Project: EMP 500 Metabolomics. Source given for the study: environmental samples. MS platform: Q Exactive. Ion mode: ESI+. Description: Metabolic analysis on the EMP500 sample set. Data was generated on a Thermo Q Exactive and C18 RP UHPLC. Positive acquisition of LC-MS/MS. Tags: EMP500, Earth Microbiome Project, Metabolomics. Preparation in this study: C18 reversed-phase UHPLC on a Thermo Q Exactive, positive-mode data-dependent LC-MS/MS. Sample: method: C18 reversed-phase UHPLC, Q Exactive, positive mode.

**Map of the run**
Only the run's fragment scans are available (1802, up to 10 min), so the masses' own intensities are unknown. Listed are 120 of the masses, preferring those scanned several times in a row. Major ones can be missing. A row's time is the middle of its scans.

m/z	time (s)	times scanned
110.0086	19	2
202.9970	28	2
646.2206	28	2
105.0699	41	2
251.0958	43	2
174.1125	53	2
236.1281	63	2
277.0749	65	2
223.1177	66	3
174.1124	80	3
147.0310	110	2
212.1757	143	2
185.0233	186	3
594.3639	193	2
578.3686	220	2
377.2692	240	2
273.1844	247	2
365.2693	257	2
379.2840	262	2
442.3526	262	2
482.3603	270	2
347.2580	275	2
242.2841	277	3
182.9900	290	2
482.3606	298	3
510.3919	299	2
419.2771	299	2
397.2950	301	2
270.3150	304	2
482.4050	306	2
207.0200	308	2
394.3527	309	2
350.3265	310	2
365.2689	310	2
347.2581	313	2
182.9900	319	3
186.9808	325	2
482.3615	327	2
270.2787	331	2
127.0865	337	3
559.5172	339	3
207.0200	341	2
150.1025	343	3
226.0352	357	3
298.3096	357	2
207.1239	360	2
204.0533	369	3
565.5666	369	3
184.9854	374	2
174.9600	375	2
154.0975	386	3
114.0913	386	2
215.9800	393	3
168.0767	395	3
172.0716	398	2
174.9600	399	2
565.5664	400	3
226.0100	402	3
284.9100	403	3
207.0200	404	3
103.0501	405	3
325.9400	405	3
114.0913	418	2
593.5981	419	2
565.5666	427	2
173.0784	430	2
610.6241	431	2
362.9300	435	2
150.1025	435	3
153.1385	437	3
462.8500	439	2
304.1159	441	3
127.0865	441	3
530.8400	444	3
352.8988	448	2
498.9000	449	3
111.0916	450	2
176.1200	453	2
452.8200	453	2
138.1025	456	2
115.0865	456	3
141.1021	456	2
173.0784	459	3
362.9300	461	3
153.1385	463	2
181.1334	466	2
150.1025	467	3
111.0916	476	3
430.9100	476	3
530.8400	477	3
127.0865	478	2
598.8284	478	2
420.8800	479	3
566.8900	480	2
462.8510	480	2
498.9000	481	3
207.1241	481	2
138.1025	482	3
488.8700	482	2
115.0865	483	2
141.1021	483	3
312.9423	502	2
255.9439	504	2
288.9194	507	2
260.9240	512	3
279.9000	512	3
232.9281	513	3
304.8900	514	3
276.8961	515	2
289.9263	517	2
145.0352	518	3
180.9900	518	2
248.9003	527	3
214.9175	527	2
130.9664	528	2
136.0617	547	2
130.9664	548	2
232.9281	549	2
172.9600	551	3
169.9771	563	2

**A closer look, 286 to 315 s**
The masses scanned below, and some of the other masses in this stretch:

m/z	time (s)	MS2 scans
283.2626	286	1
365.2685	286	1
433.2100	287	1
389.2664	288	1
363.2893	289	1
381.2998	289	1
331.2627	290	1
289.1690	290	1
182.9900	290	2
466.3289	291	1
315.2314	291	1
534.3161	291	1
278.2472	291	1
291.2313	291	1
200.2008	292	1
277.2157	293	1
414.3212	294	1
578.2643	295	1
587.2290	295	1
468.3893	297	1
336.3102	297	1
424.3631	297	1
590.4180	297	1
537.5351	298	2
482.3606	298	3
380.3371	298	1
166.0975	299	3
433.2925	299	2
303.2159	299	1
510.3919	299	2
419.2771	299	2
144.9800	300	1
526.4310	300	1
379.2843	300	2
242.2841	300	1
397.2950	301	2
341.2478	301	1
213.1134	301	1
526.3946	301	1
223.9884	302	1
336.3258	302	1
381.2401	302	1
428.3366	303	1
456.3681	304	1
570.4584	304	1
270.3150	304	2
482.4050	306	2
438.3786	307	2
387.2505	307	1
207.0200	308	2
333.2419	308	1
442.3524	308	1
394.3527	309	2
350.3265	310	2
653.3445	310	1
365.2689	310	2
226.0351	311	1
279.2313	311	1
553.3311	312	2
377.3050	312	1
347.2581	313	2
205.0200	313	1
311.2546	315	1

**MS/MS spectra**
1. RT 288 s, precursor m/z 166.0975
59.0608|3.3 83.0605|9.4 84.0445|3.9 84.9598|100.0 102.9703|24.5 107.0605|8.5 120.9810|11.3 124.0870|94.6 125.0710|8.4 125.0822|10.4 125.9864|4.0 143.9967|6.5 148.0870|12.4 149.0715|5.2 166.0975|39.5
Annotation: Ion formula probably C8H12N3O+.

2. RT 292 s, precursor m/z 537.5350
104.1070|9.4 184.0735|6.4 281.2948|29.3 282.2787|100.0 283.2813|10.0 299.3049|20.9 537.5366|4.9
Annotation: [M+H]+ of C34H68N2O2; a weak lead is N-[2-(hexadecanoylamino)ethyl]hexadecanamide, CCCCCCCCCCCCCCCC(=O)NCCNC(=O)CCCCCCCCCCCCCCC or something close to it.
Peak formulas, by exact mass: 104.1070: C5H14NO+; 281.2948: C18H37N2+; 282.2787: C18H36NO+; 299.3049: C18H39N2O+; 537.5366: C34H69N2O2+ precursor

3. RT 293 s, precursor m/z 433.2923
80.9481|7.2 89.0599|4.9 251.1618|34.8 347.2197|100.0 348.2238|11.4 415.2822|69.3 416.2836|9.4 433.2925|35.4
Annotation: C24H42NaO5+; most likely C24H42O5 as [M+Na]+. No structure assigned.
Peak formulas, by exact mass: 251.1618: C13H24NaO3+; 347.2197: C19H32NaO4+ (C5H10O lost); 415.2822: C24H40NaO4+ (H2O lost); 433.2925: C24H42NaO5+ precursor

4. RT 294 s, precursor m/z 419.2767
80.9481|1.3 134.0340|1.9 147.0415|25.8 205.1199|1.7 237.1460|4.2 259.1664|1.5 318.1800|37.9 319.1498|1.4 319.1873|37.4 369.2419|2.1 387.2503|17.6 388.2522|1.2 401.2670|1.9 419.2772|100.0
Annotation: C23H40NaO5+; most likely C23H40O5 as [M+Na]+. No structure assigned.
Peak formulas, by exact mass: 147.0415: C7H8NaO2+; 205.1199: C11H18NaO2+; 237.1460: C12H22NaO3+; 318.1800: C17H27NaO4+•; 319.1873: C17H28NaO4+; 387.2503: C22H36NaO4+ (CH4O lost); 401.2670: C23H38NaO4+ (H2O lost); 419.2772: C23H40NaO5+ precursor

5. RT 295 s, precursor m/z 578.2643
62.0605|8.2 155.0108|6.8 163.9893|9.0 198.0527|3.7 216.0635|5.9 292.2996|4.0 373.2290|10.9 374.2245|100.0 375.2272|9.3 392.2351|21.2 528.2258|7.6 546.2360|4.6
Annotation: Reads as siloxane background ion. A better scan would help confirm this.

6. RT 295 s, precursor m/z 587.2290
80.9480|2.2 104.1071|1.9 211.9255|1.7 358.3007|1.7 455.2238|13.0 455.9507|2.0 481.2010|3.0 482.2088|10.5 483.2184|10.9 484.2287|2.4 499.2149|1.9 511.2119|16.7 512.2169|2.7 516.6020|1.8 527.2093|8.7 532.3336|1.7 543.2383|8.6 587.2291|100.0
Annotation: C35H31N4O5+; most likely C35H30N4O5 as [M+H]+. No structure assigned.
Peak formulas, by exact mass: 104.1071: C5H14NO+; 482.2088: C29H28N3O4+; 484.2287: C34H30NO2+; 499.2149: C32H27N4O2+ (C3H4O3 lost); 511.2119: C33H27N4O2+ (C2H4O3 lost); 527.2093: C33H27N4O3+ (C2H4O2 lost); 543.2383: C34H31N4O3+ (CO2 lost); 587.2291: C35H31N4O5+ precursor

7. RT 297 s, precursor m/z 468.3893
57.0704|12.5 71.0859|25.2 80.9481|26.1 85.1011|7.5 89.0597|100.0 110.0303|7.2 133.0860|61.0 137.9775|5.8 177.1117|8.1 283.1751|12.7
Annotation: [M+NH4]+ of C24H50O7; a weak lead is Hexaethylene glycol monododecyl ether, CCCCCCCCCCCCOCCOCCOCCOCCOCCOCCO or something close to it.
Peak formulas, by exact mass: 57.0704: C4H9+; 71.0859: C5H11+; 85.1011: C6H13+; 283.1751: C12H27O7+

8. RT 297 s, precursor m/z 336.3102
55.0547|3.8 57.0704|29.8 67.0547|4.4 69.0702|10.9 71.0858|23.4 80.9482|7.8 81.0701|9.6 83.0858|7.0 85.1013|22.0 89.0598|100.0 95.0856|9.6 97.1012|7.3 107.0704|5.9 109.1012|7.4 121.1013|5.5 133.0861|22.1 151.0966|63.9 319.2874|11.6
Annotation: [M+NH4]+ of C18H38O4; probably Triethylene Glycol Monododecyl Ether, CCCCCCCCCCCCOCCOCCOCCO or a near isomer.
Peak formulas, by exact mass: 57.0704: C4H9+; 67.0547: C5H7+; 69.0702: C5H9+; 71.0858: C5H11+; 81.0701: C6H9+; 83.0858: C6H11+; 85.1013: C6H13+; 95.0856: C7H11+; 97.1012: C7H13+; 107.0704: C4H11O3+; 109.1012: C8H13+; 121.1013: C9H13+; 151.0966: C6H15O4+

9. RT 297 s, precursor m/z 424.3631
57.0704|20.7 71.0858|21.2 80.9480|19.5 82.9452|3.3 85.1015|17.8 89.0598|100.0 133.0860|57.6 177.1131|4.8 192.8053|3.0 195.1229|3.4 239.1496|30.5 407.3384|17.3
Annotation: [M+NH4]+ of C22H46O6; a weak lead is Laureth-5, CCCCCCCCCCCCOCCOCCOCCOCCOCCO or something close to it.
Peak formulas, by exact mass: 57.0704: C4H9+; 71.0858: C5H11+; 85.1015: C6H13+; 239.1496: C10H23O6+; 407.3384: C22H47O6+ (NH3 lost)

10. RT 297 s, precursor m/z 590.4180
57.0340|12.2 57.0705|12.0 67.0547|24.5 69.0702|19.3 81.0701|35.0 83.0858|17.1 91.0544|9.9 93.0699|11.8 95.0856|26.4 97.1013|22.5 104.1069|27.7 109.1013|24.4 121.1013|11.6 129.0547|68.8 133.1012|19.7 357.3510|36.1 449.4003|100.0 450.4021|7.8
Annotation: C31H61NO7P+; most likely C31H60NO7P as [M+H]+. No structure assigned.
Peak formulas, by exact mass: 57.0340: C3H5O+; 57.0705: C4H9+; 67.0547: C5H7+; 69.0702: C5H9+; 81.0701: C6H9+; 83.0858: C6H11+; 91.0544: C7H7+; 93.0699: C7H9+; 95.0856: C7H11+; 97.1013: C7H13+; 104.1069: C5H14NO+; 109.1013: C8H13+; 121.1013: C9H13+; 129.0547: C6H9O3+; 133.1012: C10H13+; 357.3510: C26H45+; 449.4003: C29H53O3+

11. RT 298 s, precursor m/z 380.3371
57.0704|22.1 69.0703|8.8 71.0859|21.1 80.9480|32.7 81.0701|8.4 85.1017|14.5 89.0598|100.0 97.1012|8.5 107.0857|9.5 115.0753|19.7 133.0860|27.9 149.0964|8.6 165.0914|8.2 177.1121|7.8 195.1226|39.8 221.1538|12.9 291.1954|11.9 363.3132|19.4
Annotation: [M+NH4]+ of C20H42O5; a weak lead is 3,6,9,12-Tetraoxatetracosan-1-ol, CCCCCCCCCCCCOCCOCCOCCOCCO or something close to it.
Peak formulas, by exact mass: 57.0704: C4H9+; 69.0703: C5H9+; 71.0859: C5H11+; 81.0701: C6H9+; 85.1017: C6H13+; 97.1012: C7H13+; 107.0857: C8H11+; 115.0753: C6H11O2+; 149.0964: C10H13O+; 195.1226: C8H19O5+

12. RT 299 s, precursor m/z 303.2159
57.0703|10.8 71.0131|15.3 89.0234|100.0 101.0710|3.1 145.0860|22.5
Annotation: Tentatively dibutyl 2-butoxybutanedioate, CCCCOC(=O)CC(OCCCC)C(=O)OCCCC (C16H30O5, [M+H]+).
Peak formulas, by exact mass: 57.0703: C4H9+; 71.0131: C3H3O2+; 89.0234: C3H5O3+; 145.0860: C7H13O3+
Ranked candidates for C16H30O5 [M+H]+: dibutyl 2-butoxybutanedioate, CCCCOC(=O)CC(OCCCC)C(=O)OCCCC: 0.60; bis(2-methylpropyl) 2-(2-methylpropoxy)butanedioate, CC(C)COC(=O)CC(OCC(C)C)C(=O)OCC(C)C: 0.09; other: 0.31

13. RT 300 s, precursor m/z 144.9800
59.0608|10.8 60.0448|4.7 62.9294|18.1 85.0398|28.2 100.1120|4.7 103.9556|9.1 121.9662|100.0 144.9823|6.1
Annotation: Reads as inorganic or metal-containing ion. A better scan would help confirm this.

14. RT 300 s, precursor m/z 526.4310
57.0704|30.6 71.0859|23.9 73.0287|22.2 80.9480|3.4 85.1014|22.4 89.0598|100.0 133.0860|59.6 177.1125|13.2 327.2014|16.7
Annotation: [M+NH4]+ of C27H56O8; probably CCCCCCCCCCCCCOCCOCCOCCOCCOCCOCCOCCO or a near isomer.
Peak formulas, by exact mass: 57.0704: C4H9+; 71.0859: C5H11+; 73.0287: C3H5O2+; 85.1014: C6H13+; 327.2014: C14H31O8+

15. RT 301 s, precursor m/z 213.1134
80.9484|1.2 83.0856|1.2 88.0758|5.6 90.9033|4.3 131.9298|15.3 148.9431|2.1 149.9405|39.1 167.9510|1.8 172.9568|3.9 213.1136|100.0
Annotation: Reads as inorganic or metal-containing ion.

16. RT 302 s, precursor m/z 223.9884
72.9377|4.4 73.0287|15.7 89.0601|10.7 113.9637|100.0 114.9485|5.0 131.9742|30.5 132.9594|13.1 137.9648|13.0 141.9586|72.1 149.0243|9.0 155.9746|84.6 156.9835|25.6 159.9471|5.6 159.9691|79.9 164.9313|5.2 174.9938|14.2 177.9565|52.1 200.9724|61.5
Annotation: Reads as inorganic or metal-containing ion.

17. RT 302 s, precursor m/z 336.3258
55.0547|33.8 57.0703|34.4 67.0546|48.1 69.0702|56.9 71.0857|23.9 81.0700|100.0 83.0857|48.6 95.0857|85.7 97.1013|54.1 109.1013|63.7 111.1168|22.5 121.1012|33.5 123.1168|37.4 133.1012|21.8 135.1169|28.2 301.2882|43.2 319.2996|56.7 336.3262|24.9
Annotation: A weak lead: FA 22:2 amide, C22H41NO, [M+H]+.
Peak formulas, by exact mass: 55.0547: C4H7+; 57.0703: C4H9+; 67.0546: C5H7+; 69.0702: C5H9+; 71.0857: C5H11+; 81.0700: C6H9+; 83.0857: C6H11+; 95.0857: C7H11+; 97.1013: C7H13+; 109.1013: C8H13+; 111.1168: C8H15+; 121.1012: C9H13+; 123.1168: C9H15+; 133.1012: C10H13+; 135.1169: C10H15+; 301.2882: C22H37+ (H2O + NH3 lost); 319.2996: C22H39O+ (NH3 lost); 336.3262: C22H42NO+ precursor

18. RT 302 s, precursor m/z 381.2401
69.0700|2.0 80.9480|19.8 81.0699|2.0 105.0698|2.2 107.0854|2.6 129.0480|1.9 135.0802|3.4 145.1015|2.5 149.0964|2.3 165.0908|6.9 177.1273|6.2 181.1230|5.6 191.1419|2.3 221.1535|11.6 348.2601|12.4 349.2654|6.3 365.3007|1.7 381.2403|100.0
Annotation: Ion formula probably C23H34NaO3+. This ion alone may not settle the call.
Peak formulas, by exact mass: 69.0700: C5H9+; 81.0699: C6H9+; 105.0698: C8H9+; 107.0854: C8H11+; 135.0802: C9H11O+; 145.1015: C11H13+; 149.0964: C10H13O+; 165.0908: C10H13O2+; 177.1273: C12H17O+; 181.1230: C11H17O2+; 221.1535: C14H21O2+; 381.2403: C23H34NaO3+ precursor

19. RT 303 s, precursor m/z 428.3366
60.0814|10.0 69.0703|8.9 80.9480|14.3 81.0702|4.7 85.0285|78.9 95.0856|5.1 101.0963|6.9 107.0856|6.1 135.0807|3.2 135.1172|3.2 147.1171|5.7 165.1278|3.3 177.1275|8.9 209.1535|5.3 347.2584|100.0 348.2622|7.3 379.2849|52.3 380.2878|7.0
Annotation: Lipid: CAR 17:1;O (C24H45NO5, [M+H]+).
Peak formulas, by exact mass: 60.0814: C3H10N+; 69.0703: C5H9+; 81.0702: C6H9+; 85.0285: C4H5O2+; 95.0856: C7H11+; 101.0963: C6H13O+; 107.0856: C8H11+; 147.1171: C11H15+; 177.1275: C12H17O+; 209.1535: C13H21O2+; 347.2584: C22H35O3+; 379.2849: C23H39O4+

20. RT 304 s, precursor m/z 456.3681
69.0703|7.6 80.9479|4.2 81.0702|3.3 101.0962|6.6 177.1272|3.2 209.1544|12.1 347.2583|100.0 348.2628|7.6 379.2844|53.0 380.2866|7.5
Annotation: Low-mass fragments fit 101.0962 C6H13O+, 69.0703 C5H9+. Ranked ion formulas (unconfirmed): C26H50NO5+ 0.12.

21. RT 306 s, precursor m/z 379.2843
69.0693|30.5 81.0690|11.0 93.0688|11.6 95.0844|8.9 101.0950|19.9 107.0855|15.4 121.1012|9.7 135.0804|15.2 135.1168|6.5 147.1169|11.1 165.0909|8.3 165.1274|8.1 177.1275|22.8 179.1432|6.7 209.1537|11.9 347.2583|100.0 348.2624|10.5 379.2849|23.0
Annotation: C23H39O4+; most likely C23H38O4 as [M+H]+. No structure assigned.
Peak formulas, by exact mass: 69.0693: C5H9+; 81.0690: C6H9+; 107.0855: C8H11+; 121.1012: C9H13+; 135.0804: C9H11O+; 135.1168: C10H15+; 147.1169: C11H15+; 165.0909: C10H13O2+; 165.1274: C11H17O+; 177.1275: C12H17O+; 179.1432: C12H19O+; 209.1537: C13H21O2+; 347.2583: C22H35O3+ (CH4O lost); 379.2849: C23H39O4+ precursor

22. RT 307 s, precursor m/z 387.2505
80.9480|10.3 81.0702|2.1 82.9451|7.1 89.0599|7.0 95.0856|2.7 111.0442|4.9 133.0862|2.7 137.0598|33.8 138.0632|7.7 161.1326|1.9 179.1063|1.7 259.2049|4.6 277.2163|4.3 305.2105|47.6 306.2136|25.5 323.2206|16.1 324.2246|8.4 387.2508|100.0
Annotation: C22H36NaO4+; most likely C22H36O4 as [M+Na]+. No structure assigned.
Peak formulas, by exact mass: 81.0702: C6H9+; 95.0856: C7H11+; 111.0442: C6H7O2+; 137.0598: C8H9O2+; 259.2049: C18H27O+; 277.2163: C18H29O2+; 387.2508: C22H36NaO4+ precursor

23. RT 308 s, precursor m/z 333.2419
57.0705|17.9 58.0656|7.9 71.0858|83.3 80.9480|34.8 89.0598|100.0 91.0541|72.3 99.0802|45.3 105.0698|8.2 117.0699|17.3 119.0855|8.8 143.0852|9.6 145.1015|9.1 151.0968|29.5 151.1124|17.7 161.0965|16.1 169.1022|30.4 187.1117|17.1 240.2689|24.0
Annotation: C21H33O3+; most likely C21H32O3 as [M+H]+. No structure assigned.
Peak formulas, by exact mass: 57.0705: C4H9+; 71.0858: C5H11+; 91.0541: C7H7+; 99.0802: C6H11O+; 105.0698: C8H9+; 117.0699: C9H9+; 119.0855: C9H11+; 143.0852: C11H11+; 145.1015: C11H13+; 151.1124: C10H15O+; 161.0965: C11H13O+; 187.1117: C13H15O+

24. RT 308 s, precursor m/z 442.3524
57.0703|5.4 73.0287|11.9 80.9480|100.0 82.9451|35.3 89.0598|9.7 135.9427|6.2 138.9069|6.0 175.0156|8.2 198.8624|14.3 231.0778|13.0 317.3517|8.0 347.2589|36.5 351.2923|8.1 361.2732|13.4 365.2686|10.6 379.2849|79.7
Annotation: Ion formula probably C25H48NO5+. A better scan would help confirm this.

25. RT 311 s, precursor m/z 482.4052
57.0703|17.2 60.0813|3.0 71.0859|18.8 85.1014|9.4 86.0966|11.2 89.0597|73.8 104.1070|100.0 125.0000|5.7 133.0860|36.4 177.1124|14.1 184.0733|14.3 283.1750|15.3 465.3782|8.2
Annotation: Ion formula probably C25H56NO7+.
Peak formulas, by exact mass: 57.0703: C4H9+; 71.0859: C5H11+; 85.1014: C6H13+; 283.1750: C12H27O7+; 465.3782: C25H53O7+ (NH3 lost)

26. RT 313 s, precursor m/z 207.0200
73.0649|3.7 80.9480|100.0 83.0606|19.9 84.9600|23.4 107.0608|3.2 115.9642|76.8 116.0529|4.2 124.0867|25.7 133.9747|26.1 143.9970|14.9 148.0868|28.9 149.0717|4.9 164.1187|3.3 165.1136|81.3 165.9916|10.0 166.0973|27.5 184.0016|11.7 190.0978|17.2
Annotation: Not annotated.

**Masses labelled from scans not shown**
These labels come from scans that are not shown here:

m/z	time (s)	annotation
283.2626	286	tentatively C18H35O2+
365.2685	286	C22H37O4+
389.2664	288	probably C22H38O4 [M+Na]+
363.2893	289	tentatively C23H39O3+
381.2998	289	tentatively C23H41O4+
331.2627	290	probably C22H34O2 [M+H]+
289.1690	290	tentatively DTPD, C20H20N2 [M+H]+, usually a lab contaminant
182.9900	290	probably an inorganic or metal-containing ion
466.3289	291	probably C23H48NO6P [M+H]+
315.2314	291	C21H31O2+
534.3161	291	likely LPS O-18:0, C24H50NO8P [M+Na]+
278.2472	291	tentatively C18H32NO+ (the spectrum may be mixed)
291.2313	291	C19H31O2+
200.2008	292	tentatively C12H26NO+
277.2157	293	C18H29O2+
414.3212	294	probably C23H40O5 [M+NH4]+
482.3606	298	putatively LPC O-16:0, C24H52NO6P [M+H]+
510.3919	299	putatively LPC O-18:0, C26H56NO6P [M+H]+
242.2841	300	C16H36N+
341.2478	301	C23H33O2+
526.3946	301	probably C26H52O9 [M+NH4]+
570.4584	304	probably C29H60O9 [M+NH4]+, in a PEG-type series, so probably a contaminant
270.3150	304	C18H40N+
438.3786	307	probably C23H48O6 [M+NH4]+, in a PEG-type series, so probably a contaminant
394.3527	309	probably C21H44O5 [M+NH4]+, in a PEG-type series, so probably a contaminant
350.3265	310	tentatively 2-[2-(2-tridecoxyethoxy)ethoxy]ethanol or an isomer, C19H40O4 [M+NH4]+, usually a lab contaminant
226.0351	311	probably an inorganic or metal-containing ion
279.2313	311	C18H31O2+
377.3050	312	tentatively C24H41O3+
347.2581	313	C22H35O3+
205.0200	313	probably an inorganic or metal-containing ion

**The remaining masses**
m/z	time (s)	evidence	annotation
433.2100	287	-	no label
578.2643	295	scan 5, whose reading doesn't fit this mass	no label
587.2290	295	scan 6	probably C35H30N4O5 [M+H]+
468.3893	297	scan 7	tentatively Hexaethylene glycol monododecyl ether or an isomer, C24H50O7 [M+NH4]+, usually a lab contaminant
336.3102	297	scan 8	likely Triethylene Glycol Monododecyl Ether or an isomer, C18H38O4 [M+NH4]+, usually a lab contaminant
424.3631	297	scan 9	tentatively Laureth-5 or an isomer, C22H46O6 [M+NH4]+, usually a lab contaminant
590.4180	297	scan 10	probably C31H60NO7P [M+H]+
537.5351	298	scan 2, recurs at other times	tentatively N-[2-(hexadecanoylamino)ethyl]hexadecanamide or an isomer, C34H68N2O2 [M+H]+, usually a lab contaminant (perhaps background, or a peak's tail)
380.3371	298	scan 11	tentatively 3,6,9,12-Tetraoxatetracosan-1-ol or an isomer, C20H42O5 [M+NH4]+, usually a lab contaminant
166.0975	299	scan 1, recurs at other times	tentatively C8H12N3O+ (perhaps background, or a peak's tail)
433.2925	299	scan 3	probably C24H42O5 [M+Na]+
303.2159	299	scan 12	tentatively dibutyl 2-butoxybutanedioate, C16H30O5 [M+H]+, usually a lab contaminant
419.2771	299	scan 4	probably C23H40O5 [M+Na]+
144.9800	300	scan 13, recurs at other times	probably an inorganic or metal-containing ion (perhaps background, or a peak's tail)
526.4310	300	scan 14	likely CCCCCCCCCCCCCOCCOCCOCCOCCOCCOCCOCCO or an isomer, C27H56O8 [M+NH4]+, usually a lab contaminant
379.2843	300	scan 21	probably C23H38O4 [M+H]+
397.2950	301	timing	probably [M+H]+ of the molecule that gives 419.2771 (C23H40O5)
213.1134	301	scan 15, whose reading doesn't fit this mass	no label
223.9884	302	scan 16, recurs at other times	probably an inorganic or metal-containing ion (perhaps background, or a peak's tail)
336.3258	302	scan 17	tentatively FA 22:2 amide, C22H41NO [M+H]+, usually a lab contaminant
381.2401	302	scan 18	tentatively C23H34NaO3+
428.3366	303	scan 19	CAR 17:1;O, C24H45NO5 [M+H]+
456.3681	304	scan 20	no label
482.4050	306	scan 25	tentatively C25H56NO7+, in a PEG-type series, so probably a contaminant
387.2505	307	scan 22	probably C22H36O4 [M+Na]+
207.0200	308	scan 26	no label
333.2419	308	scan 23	probably C21H32O3 [M+H]+
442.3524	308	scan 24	tentatively C25H48NO5+
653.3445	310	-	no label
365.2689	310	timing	probably [M+H]+ of the molecule that gives 387.2505 (C22H36O4)
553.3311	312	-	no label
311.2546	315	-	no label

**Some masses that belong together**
- At 299 s, 2 masses probably come from one molecule, C23H40O5: 419.2771 [M+Na]+ and 397.2950 [M+H]+.
- At 307 s, 2 masses probably come from one molecule, C22H36O4: 387.2505 [M+Na]+ and 365.2689 [M+H]+.